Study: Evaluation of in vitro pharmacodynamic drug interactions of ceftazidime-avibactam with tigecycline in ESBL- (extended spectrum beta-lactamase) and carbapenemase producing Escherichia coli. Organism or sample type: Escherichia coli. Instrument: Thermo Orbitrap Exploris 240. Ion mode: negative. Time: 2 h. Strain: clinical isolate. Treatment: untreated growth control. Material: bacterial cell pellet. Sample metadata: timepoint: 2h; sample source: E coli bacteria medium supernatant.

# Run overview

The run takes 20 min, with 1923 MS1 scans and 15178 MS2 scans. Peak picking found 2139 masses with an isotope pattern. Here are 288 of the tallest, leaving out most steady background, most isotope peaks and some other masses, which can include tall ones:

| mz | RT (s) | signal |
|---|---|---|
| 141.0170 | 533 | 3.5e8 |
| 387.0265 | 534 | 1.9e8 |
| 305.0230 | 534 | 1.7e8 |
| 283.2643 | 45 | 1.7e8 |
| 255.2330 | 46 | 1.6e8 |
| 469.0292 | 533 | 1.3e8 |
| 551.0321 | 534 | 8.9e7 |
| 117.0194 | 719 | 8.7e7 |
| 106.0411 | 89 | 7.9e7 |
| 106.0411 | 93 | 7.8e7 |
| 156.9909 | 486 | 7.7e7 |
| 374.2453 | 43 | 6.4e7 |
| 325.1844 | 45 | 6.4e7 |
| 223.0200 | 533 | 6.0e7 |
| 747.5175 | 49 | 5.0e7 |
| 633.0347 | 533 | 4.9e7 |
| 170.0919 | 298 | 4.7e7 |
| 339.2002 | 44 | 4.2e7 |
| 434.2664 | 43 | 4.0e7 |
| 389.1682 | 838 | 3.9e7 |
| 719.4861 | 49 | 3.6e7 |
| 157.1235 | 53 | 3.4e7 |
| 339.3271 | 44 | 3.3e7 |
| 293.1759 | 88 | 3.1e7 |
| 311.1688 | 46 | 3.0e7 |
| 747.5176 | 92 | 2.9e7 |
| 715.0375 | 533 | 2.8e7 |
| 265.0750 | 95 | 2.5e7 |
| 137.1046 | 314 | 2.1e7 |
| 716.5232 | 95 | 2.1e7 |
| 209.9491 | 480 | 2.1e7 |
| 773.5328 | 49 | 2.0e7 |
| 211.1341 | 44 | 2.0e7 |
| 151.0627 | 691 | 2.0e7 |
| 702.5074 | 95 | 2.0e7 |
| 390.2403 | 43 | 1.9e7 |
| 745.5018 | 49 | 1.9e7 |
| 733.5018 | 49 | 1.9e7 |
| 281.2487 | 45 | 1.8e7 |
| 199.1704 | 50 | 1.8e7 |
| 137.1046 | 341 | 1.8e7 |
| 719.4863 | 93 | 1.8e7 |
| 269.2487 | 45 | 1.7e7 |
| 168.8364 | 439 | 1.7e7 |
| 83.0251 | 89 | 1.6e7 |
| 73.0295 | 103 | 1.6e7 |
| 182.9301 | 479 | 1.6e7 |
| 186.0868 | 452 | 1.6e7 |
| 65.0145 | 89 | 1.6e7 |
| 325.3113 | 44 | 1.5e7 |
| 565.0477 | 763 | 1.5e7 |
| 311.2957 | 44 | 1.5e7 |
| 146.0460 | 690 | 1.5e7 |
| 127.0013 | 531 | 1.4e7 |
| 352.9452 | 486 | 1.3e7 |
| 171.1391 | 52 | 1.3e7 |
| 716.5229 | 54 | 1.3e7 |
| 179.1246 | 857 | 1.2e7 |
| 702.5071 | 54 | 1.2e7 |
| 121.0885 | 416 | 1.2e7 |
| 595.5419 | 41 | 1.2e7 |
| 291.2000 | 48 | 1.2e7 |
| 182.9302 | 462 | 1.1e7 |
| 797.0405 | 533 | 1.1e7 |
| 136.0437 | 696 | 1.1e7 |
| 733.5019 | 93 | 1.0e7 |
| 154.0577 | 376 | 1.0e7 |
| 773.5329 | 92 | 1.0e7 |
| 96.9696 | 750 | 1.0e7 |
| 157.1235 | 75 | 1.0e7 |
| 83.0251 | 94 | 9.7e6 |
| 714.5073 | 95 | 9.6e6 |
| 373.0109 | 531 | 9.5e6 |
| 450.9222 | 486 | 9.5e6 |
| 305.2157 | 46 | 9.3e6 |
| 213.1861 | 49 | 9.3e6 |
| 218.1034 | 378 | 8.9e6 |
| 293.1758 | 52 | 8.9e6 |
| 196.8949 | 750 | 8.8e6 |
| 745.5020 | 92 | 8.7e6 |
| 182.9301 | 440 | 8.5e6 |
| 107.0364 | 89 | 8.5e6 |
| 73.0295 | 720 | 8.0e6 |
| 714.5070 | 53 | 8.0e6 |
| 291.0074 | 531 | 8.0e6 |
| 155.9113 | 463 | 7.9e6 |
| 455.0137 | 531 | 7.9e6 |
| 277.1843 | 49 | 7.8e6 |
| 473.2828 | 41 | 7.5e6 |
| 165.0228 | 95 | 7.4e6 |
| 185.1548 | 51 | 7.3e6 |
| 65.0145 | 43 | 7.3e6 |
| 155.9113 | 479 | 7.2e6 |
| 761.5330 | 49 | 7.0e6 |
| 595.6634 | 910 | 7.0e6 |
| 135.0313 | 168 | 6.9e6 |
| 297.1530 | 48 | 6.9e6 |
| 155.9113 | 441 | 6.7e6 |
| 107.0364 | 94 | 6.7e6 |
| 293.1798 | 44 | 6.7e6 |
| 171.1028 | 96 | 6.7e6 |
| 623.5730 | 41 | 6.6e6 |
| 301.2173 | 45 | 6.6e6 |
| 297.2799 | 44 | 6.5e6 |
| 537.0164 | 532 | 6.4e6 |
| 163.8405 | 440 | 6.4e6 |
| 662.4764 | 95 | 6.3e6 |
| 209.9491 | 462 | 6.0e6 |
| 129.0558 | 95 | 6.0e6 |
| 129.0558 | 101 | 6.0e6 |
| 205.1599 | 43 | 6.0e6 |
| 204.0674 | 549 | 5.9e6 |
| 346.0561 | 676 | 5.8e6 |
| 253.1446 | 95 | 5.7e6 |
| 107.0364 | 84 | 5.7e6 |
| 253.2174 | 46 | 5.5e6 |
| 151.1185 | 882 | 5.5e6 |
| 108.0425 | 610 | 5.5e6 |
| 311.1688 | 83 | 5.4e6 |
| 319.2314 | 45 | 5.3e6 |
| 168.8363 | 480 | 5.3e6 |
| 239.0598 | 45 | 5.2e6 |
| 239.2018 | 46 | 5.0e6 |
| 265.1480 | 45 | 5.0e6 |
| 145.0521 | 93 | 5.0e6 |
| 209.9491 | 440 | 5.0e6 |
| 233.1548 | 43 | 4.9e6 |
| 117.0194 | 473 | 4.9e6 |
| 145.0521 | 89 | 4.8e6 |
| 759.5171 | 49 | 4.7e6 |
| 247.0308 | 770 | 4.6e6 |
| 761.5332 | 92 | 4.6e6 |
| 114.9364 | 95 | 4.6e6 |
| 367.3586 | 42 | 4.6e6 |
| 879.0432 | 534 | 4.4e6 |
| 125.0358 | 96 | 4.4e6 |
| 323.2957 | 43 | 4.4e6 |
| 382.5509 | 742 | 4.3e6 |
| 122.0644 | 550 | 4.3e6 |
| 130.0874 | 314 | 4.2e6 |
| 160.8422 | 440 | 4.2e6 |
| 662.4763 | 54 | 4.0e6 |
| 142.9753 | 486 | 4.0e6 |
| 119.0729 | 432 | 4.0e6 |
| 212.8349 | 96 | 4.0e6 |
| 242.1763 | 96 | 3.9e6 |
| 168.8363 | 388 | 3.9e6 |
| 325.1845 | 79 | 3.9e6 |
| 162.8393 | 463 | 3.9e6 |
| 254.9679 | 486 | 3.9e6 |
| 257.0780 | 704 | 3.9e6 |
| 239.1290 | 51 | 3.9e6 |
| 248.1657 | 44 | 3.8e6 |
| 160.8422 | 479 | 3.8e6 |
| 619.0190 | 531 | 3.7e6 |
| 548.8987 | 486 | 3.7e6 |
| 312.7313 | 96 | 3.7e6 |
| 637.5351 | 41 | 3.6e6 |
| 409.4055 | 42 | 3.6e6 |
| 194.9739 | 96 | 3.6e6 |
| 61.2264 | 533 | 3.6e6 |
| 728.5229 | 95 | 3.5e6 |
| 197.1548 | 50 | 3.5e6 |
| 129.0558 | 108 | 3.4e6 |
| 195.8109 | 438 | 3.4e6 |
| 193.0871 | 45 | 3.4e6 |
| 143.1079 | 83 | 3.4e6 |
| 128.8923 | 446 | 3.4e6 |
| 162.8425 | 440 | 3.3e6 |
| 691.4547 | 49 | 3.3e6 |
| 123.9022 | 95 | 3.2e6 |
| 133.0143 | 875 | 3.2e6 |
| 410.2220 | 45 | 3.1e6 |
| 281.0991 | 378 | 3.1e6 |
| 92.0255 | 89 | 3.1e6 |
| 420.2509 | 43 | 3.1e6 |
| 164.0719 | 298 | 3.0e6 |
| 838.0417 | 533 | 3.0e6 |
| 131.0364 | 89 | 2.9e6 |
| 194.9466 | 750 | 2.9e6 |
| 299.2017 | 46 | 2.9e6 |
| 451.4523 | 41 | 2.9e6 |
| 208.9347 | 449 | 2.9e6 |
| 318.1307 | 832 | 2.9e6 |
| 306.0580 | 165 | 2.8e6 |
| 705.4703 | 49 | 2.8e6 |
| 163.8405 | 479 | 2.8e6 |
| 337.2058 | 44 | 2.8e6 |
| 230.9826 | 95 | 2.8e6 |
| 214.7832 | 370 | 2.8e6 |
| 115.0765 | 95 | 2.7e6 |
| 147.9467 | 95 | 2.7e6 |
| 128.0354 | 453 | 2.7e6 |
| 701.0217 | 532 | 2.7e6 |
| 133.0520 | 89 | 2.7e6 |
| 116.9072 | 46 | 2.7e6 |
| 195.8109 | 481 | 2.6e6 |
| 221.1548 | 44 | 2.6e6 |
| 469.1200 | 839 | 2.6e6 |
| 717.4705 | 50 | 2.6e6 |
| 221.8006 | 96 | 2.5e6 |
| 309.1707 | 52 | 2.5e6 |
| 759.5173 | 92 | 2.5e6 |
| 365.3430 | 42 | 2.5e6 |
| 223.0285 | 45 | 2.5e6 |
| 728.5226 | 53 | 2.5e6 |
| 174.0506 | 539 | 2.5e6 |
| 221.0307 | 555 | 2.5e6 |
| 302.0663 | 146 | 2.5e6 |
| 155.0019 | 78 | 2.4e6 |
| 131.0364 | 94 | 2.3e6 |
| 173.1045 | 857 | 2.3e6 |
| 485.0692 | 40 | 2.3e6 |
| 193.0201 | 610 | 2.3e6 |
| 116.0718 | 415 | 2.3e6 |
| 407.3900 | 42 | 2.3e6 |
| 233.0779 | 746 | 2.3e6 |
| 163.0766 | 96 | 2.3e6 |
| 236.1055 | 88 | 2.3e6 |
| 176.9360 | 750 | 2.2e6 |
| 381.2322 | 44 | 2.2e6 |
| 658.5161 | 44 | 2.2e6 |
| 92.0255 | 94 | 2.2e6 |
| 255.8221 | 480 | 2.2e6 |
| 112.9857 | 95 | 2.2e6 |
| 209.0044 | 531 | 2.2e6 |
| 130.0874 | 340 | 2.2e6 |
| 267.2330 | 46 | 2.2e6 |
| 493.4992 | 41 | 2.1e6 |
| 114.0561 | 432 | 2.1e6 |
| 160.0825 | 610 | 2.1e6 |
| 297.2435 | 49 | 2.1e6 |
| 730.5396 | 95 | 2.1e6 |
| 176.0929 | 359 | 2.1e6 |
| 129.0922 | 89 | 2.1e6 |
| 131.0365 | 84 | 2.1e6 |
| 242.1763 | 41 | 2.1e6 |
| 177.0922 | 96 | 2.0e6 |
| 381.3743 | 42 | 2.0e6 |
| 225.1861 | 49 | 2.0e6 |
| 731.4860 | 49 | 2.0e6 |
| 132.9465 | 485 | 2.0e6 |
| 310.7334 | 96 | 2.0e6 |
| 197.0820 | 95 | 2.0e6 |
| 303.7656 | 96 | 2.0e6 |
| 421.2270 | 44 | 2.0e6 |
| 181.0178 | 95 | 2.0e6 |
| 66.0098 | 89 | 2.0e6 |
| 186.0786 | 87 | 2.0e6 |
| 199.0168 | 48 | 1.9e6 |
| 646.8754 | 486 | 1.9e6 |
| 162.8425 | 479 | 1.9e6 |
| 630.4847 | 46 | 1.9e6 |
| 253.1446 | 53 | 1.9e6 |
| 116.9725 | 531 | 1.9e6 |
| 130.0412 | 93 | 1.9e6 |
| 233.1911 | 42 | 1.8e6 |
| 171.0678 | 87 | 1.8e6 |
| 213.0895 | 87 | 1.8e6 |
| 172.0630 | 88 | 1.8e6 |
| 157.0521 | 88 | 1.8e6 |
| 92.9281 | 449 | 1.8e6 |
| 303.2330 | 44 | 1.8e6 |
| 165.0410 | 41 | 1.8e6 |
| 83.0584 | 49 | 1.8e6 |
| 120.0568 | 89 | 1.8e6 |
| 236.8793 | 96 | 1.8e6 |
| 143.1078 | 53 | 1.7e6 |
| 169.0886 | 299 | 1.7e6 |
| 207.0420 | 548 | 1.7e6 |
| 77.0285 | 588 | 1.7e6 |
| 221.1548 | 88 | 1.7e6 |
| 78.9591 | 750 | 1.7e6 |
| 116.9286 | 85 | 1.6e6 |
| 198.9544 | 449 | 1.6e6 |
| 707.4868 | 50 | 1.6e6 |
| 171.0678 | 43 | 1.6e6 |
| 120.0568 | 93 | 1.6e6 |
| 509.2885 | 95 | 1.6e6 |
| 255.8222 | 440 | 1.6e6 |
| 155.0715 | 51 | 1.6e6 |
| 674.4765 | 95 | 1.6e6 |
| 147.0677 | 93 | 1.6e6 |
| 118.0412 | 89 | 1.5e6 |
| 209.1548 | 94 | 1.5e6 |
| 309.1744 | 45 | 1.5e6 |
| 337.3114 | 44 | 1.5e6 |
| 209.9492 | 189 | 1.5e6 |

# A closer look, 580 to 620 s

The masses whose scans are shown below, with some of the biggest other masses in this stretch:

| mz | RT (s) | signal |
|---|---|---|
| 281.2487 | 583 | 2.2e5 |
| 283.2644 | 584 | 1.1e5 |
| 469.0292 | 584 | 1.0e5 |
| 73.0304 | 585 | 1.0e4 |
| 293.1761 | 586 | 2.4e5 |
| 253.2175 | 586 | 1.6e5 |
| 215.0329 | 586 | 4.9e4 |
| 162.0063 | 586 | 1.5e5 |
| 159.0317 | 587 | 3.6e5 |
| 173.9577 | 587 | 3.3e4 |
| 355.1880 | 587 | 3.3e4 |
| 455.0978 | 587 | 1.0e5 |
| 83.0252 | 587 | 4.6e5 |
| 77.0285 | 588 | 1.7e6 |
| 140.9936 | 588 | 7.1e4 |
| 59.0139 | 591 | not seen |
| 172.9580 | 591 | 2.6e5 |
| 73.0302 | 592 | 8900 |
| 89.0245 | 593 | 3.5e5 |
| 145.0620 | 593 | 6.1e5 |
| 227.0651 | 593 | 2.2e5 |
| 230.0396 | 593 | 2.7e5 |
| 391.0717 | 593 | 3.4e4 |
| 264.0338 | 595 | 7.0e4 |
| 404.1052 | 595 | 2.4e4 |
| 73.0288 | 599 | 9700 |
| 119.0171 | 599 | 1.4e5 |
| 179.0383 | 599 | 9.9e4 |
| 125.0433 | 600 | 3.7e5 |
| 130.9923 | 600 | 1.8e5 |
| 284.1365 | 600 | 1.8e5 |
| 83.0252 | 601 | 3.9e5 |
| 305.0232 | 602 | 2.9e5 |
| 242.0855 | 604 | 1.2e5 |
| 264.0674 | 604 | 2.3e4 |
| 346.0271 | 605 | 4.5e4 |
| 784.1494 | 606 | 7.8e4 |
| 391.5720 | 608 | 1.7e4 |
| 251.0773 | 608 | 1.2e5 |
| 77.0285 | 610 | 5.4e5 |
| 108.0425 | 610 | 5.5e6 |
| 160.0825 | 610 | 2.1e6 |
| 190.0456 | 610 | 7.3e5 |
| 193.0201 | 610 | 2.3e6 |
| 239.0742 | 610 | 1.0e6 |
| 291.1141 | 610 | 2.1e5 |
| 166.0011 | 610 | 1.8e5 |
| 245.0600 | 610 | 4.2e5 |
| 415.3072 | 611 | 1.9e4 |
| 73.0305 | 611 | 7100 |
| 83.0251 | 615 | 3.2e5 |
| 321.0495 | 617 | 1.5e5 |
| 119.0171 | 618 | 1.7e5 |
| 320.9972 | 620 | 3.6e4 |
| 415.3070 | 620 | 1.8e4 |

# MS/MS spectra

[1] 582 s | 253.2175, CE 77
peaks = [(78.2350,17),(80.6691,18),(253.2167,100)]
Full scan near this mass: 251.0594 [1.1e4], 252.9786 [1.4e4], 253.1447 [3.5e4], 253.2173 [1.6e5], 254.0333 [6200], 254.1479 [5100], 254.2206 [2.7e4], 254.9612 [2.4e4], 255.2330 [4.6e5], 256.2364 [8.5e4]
The ion is C16H29O2-. A better scan would help confirm this.

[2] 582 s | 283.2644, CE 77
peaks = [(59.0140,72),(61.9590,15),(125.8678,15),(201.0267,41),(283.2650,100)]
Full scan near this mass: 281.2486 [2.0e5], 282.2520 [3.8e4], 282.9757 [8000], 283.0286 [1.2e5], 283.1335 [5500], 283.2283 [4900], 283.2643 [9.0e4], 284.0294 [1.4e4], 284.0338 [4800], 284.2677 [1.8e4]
Ion C18H35O2-, likely [M-H]- of C18H36O2; structure open. Confidence 0.78. The spectrum may be mixed.
Candidates for C18H36O2 [M-H]-, with the chance of each:
- Palmityl acetate, CCCCCCCCCCCCCCCCOC(C)=O: 0.34
- none of these: 0.66
Peak assignments:
- 283.2650 C18H35O2- (precursor)
- 59.0140 C2H3O2-

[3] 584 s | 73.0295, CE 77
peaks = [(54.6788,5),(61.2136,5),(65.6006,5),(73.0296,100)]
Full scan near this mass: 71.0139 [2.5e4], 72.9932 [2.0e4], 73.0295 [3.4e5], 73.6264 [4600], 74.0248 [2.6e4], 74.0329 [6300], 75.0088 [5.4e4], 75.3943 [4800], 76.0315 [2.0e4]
Best ion formula, uncertain: C3H5O2-. A better scan would help confirm this.

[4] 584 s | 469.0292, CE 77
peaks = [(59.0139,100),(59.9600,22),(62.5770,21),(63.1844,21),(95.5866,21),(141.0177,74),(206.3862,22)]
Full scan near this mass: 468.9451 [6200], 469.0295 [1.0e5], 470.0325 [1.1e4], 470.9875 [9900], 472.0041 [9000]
Probably not a sample metabolite as such: salt cluster ion, C12H18O12Na5-. A better scan would help confirm this. Confidence 0.90.

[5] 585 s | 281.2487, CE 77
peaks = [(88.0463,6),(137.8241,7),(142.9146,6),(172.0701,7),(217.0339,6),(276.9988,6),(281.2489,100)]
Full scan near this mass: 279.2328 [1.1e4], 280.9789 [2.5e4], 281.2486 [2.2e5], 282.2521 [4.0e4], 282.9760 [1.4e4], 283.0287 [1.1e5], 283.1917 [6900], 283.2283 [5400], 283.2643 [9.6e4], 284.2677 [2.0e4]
Best ion formula, uncertain: C18H33O2-.

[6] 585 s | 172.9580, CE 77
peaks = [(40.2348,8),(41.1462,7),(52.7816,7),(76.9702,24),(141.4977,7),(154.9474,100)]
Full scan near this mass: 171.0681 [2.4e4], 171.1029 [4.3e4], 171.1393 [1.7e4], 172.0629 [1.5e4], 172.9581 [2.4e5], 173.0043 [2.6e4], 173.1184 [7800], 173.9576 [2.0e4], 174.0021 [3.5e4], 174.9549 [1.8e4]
The ion is C2H5O5S2-. A better scan would help confirm this. Confidence 0.93.
Peak assignments:
- 154.9474 C2H3O4S2- loss of H2O
- 76.9702 CHO2S- loss of CH4O3S

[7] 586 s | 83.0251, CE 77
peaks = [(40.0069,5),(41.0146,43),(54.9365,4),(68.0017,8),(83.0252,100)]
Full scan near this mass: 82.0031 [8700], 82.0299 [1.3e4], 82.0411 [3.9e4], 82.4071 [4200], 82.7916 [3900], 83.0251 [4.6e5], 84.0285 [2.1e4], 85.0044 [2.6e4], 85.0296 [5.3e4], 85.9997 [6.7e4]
Ion C3H3N2O-, likely [M-H]- of C3H4N2O; structure open. Confidence 0.99.
Candidates for C3H4N2O [M-H]-, with the chance of each:
- N-cyanoacetamide, CC(=O)NC#N: 0.43
- none of these: 0.57
Peak assignments:
- 83.0252 C3H3N2O- (precursor)
- 68.0017 C2N2O-•

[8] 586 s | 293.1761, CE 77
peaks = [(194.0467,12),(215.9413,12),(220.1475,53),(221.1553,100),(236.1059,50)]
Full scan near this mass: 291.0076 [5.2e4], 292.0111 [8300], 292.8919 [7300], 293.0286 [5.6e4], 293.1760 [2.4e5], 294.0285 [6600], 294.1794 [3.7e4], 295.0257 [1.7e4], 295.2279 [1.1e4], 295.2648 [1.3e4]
The ion is C17H25O4-. Confidence 1.00.
Peak assignments:
- 236.1059 C13H16O4-•
- 221.1553 C14H21O2- loss of C3H4O2
- 220.1475 C14H20O2-•

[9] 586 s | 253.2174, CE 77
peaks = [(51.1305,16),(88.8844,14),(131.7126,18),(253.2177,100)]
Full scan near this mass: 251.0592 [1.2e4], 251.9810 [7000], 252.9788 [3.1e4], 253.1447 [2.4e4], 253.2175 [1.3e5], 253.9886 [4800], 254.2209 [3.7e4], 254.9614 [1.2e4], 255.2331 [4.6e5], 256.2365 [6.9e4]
The ion is C16H29O2-. A better scan would help confirm this.

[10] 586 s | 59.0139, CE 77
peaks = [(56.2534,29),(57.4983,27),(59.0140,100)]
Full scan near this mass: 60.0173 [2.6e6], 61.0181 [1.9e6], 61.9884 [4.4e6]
The ion is C2H3O2-. A better scan would help confirm this.

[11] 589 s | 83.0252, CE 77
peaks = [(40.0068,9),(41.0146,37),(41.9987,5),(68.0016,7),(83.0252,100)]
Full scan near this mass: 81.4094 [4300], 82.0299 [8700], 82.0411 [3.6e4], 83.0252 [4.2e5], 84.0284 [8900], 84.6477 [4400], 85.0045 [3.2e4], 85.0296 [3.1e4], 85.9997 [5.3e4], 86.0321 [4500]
Ion C3H3N2O-, likely [M-H]- of C3H4N2O; structure open. Confidence 0.99.
Candidates for C3H4N2O [M-H]-, with the chance of each:
- N-cyanoacetamide, CC(=O)NC#N: 0.43
- none of these: 0.57
Peak assignments:
- 83.0252 C3H3N2O- (precursor)
- 68.0016 C2N2O-•
- 41.9987 CNO- loss of C2H3N

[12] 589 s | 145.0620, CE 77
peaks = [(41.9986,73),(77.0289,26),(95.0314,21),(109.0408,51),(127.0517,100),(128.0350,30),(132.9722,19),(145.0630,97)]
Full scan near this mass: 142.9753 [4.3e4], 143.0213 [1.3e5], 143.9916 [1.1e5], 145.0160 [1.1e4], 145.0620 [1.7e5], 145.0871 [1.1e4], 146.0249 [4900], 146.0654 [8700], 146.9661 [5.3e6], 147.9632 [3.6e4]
The ion is C5H9N2O3-. Confidence 1.00.
Peak assignments:
- 145.0630 C5H9N2O3- (precursor)
- 128.0350 C5H6NO3- loss of NH3
- 127.0517 C5H7N2O2- loss of H2O
- 109.0408 C5H5N2O- loss of 2 H2O
- 41.9986 CNO-

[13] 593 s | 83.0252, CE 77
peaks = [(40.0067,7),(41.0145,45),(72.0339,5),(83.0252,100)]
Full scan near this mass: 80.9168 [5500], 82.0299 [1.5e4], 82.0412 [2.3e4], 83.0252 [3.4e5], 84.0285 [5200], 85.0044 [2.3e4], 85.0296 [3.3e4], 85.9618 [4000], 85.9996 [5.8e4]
The ion is C3H3N2O-. Confidence 1.00.

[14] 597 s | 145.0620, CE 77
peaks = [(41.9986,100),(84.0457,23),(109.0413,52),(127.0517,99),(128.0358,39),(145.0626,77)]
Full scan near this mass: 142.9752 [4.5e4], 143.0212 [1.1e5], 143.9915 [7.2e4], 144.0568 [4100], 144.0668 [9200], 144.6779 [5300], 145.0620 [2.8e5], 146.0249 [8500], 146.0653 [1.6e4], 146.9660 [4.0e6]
Tentative: Glutamine (C5H10N2O3, [M-H]-), N=C(O)CCC(N)C(=O)O, or a close isomer. Alternative with the same formula: Ala-gly (CC(N)C(O)=NCC(=O)O).
Peak assignments:
- 145.0626 C5H9N2O3- (precursor)
- 128.0358 C5H6NO3- loss of NH3
- 127.0517 C5H7N2O2- loss of H2O
- 109.0413 C5H5N2O- loss of 2 H2O
- 84.0457 C4H6NO- loss of CH3NO2
- 41.9986 CNO-

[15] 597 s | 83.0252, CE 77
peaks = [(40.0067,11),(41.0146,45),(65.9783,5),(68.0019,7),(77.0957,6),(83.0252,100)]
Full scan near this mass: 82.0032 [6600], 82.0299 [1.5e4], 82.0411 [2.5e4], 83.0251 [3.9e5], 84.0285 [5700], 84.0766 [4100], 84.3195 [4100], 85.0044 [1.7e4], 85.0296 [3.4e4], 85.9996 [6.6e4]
Ion C3H3N2O-, likely [M-H]- of C3H4N2O; structure open. Confidence 0.98.
Candidates for C3H4N2O [M-H]-, with the chance of each:
- N-cyanoacetamide, CC(=O)NC#N: 0.43
- none of these: 0.57
Peak assignments:
- 83.0252 C3H3N2O- (precursor)
- 68.0019 C2N2O-•

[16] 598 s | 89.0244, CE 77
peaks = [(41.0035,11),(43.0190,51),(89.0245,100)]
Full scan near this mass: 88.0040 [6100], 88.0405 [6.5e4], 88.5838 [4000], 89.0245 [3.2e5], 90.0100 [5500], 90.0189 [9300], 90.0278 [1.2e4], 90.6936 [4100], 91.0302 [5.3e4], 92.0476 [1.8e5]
The ion is C3H5O3-. Confidence 1.00.
Peak assignments:
- 89.0245 C3H5O3- (precursor)
- 43.0190 C2H3O- loss of CH2O2
- 41.0035 C2HO- loss of CH4O2

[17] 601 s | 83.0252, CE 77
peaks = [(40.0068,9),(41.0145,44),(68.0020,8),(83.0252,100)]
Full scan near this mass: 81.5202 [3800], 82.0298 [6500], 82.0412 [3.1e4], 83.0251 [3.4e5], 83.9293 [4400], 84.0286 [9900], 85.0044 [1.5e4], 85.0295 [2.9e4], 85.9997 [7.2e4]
Ion C3H3N2O-, likely [M-H]- of C3H4N2O; structure open. Confidence 0.99.
Candidates for C3H4N2O [M-H]-, with the chance of each:
- N-cyanoacetamide, CC(=O)NC#N: 0.43
- none of these: 0.57
Peak assignments:
- 83.0252 C3H3N2O- (precursor)
- 68.0020 C2N2O-•

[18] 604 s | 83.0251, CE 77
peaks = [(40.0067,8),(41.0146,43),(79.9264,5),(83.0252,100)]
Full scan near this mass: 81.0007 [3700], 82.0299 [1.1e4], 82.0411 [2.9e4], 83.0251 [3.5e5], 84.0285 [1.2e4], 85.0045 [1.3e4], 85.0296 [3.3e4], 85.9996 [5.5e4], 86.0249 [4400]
The ion is C3H3N2O-. Confidence 1.00.

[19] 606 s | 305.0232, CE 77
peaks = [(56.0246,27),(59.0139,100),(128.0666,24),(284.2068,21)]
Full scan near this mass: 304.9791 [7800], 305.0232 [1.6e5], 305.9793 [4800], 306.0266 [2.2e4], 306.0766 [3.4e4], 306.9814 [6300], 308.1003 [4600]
Probably not a sample metabolite as such: salt cluster ion, C8H12O8Na3-. A better scan would help confirm this. Confidence 0.95.

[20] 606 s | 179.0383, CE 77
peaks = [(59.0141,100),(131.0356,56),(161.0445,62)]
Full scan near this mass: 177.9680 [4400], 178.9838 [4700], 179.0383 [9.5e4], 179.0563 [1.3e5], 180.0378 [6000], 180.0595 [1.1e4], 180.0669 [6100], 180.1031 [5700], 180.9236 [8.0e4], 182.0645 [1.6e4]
Ion C6H11O4S-, likely [M-H]- of C6H12O4S; structure open. Confidence 0.88. The spectrum may be mixed.
Candidates for C6H12O4S [M-H]-, with the chance of each:
- 2-(hydroxymethyl)-4-methoxy-5-sulfanyloxolan-3-ol, COC1C(S)OC(CO)C1O: 0.07
- 5-(hydroxymethyl)-3-methylsulfanyloxolane-2,4-diol, CSC1C(O)OC(CO)C1O: 0.04
- none of these: 0.89
Peak assignments:
- 131.0356 C5H7O4- loss of CH4S
- 59.0141 C2H3O2-

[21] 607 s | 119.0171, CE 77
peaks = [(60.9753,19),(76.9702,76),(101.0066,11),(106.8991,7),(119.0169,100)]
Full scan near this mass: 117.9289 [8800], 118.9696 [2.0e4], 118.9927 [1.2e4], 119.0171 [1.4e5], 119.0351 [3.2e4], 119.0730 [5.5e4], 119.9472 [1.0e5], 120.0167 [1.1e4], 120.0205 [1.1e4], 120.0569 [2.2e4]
Best ion formula, uncertain: C4H7O2S-. Confidence 0.51.
Peak assignments:
- 119.0169 C4H7O2S- (precursor)
- 101.0066 C4H5OS- loss of H2O
- 76.9702 CHO2S- loss of C3H6
- 60.9753 CHOS- loss of C3H6O

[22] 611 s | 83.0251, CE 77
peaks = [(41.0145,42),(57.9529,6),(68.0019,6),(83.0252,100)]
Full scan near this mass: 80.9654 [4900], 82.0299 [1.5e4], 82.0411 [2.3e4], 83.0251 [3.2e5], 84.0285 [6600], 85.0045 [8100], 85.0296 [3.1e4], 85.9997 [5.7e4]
Ion C3H3N2O-, likely [M-H]- of C3H4N2O; structure open. Confidence 0.99.
Candidates for C3H4N2O [M-H]-, with the chance of each:
- N-cyanoacetamide, CC(=O)NC#N: 0.11
- none of these: 0.89
Peak assignments:
- 83.0252 C3H3N2O- (precursor)
- 68.0019 C2N2O-•

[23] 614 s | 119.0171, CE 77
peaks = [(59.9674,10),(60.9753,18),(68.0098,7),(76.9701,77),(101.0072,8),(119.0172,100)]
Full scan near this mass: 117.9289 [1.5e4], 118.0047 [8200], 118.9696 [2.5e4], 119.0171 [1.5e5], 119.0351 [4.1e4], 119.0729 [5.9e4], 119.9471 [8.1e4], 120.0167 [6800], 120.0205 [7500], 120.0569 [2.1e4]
Best ion formula, uncertain: C4H7O2S-. Confidence 0.51. Likely class: Sulfonyls.
Peak assignments:
- 119.0172 C4H7O2S- (precursor)
- 101.0072 C4H5OS- loss of H2O
- 76.9701 CHO2S- loss of C3H6
- 60.9753 CHOS- loss of C3H6O

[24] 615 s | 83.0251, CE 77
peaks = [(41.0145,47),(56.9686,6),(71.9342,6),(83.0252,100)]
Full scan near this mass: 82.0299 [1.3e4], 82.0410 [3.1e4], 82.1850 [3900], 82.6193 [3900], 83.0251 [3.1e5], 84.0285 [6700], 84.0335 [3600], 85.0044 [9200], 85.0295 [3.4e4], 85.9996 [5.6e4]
Ion C3H3N2O-, likely [M-H]- of C3H4N2O; structure open. Confidence 0.94.
Candidates for C3H4N2O [M-H]-, with the chance of each:
- N-cyanoacetamide, CC(=O)NC#N: 0.30
- none of these: 0.70

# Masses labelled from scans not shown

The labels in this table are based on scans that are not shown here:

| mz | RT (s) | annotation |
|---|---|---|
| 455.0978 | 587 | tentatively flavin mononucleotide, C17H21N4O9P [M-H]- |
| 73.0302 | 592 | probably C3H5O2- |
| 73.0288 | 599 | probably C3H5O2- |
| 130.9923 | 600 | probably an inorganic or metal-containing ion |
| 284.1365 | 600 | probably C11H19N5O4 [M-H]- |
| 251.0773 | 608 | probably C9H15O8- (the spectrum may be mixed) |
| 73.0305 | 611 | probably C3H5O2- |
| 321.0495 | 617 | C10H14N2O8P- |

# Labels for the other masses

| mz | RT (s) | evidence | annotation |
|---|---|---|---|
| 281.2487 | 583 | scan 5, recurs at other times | tentatively C18H33O2- (perhaps background, or a peak's tail) |
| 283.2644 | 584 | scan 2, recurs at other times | probably C18H36O2 [M-H]- (the spectrum may be mixed) (perhaps background, or a peak's tail) |
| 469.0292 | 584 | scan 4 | probably a salt cluster ion |
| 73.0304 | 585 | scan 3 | tentatively C3H5O2- |
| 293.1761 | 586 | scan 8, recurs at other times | C17H25O4- (perhaps background, or a peak's tail) |
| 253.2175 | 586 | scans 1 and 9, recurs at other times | probably C16H29O2- (perhaps background, or a peak's tail) |
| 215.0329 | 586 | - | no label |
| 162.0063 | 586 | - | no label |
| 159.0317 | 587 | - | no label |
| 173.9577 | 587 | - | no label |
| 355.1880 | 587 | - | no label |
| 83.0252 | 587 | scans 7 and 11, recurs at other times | probably C3H4N2O [M-H]- (perhaps background, or a peak's tail) |
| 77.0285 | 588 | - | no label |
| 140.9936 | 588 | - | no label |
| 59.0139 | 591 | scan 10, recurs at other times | probably C2H3O2- (not in the survey scan, so doubtful) (perhaps background, or a peak's tail) |
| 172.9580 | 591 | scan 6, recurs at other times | probably C2H5O5S2- (perhaps background, or a peak's tail) |
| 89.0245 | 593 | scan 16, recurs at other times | C3H5O3- (perhaps background, or a peak's tail) |
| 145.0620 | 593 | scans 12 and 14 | tentatively Glutamine or an isomer, C5H10N2O3 [M-H]- |
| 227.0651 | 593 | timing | probably [M-H+CH3COONa]- of the molecule that gives 145.0620 (tentatively Glutamine or an isomer) |
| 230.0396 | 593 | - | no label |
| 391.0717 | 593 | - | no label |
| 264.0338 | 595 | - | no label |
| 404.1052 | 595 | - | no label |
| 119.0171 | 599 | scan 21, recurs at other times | tentatively C4H7O2S- (perhaps background, or a peak's tail) |
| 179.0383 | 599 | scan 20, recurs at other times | probably C6H12O4S [M-H]- (the spectrum may be mixed) (perhaps background, or a peak's tail) |
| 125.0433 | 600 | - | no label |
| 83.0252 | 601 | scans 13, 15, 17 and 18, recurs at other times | probably C3H4N2O [M-H]- (perhaps background, or a peak's tail) |
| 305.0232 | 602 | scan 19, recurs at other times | probably a salt cluster ion (perhaps background, or a peak's tail) |
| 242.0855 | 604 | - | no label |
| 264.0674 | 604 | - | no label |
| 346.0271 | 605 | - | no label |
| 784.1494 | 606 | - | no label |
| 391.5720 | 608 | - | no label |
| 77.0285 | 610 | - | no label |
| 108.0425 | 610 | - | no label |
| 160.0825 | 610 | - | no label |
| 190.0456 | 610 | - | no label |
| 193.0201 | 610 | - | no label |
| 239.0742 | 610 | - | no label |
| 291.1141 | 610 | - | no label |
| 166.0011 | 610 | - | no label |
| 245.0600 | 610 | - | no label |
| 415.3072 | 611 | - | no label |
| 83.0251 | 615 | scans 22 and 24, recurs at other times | probably C3H4N2O [M-H]- (perhaps background, or a peak's tail) |
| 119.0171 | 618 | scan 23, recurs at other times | tentatively C4H7O2S- (perhaps background, or a peak's tail) |
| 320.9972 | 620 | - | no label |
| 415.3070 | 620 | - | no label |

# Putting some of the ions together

- At 593 s, 2 masses probably come from one molecule, tentatively Glutamine or an isomer (C5H10N2O3): 145.0620 [M-H]- and 227.0651 [M-H+CH3COONa]-.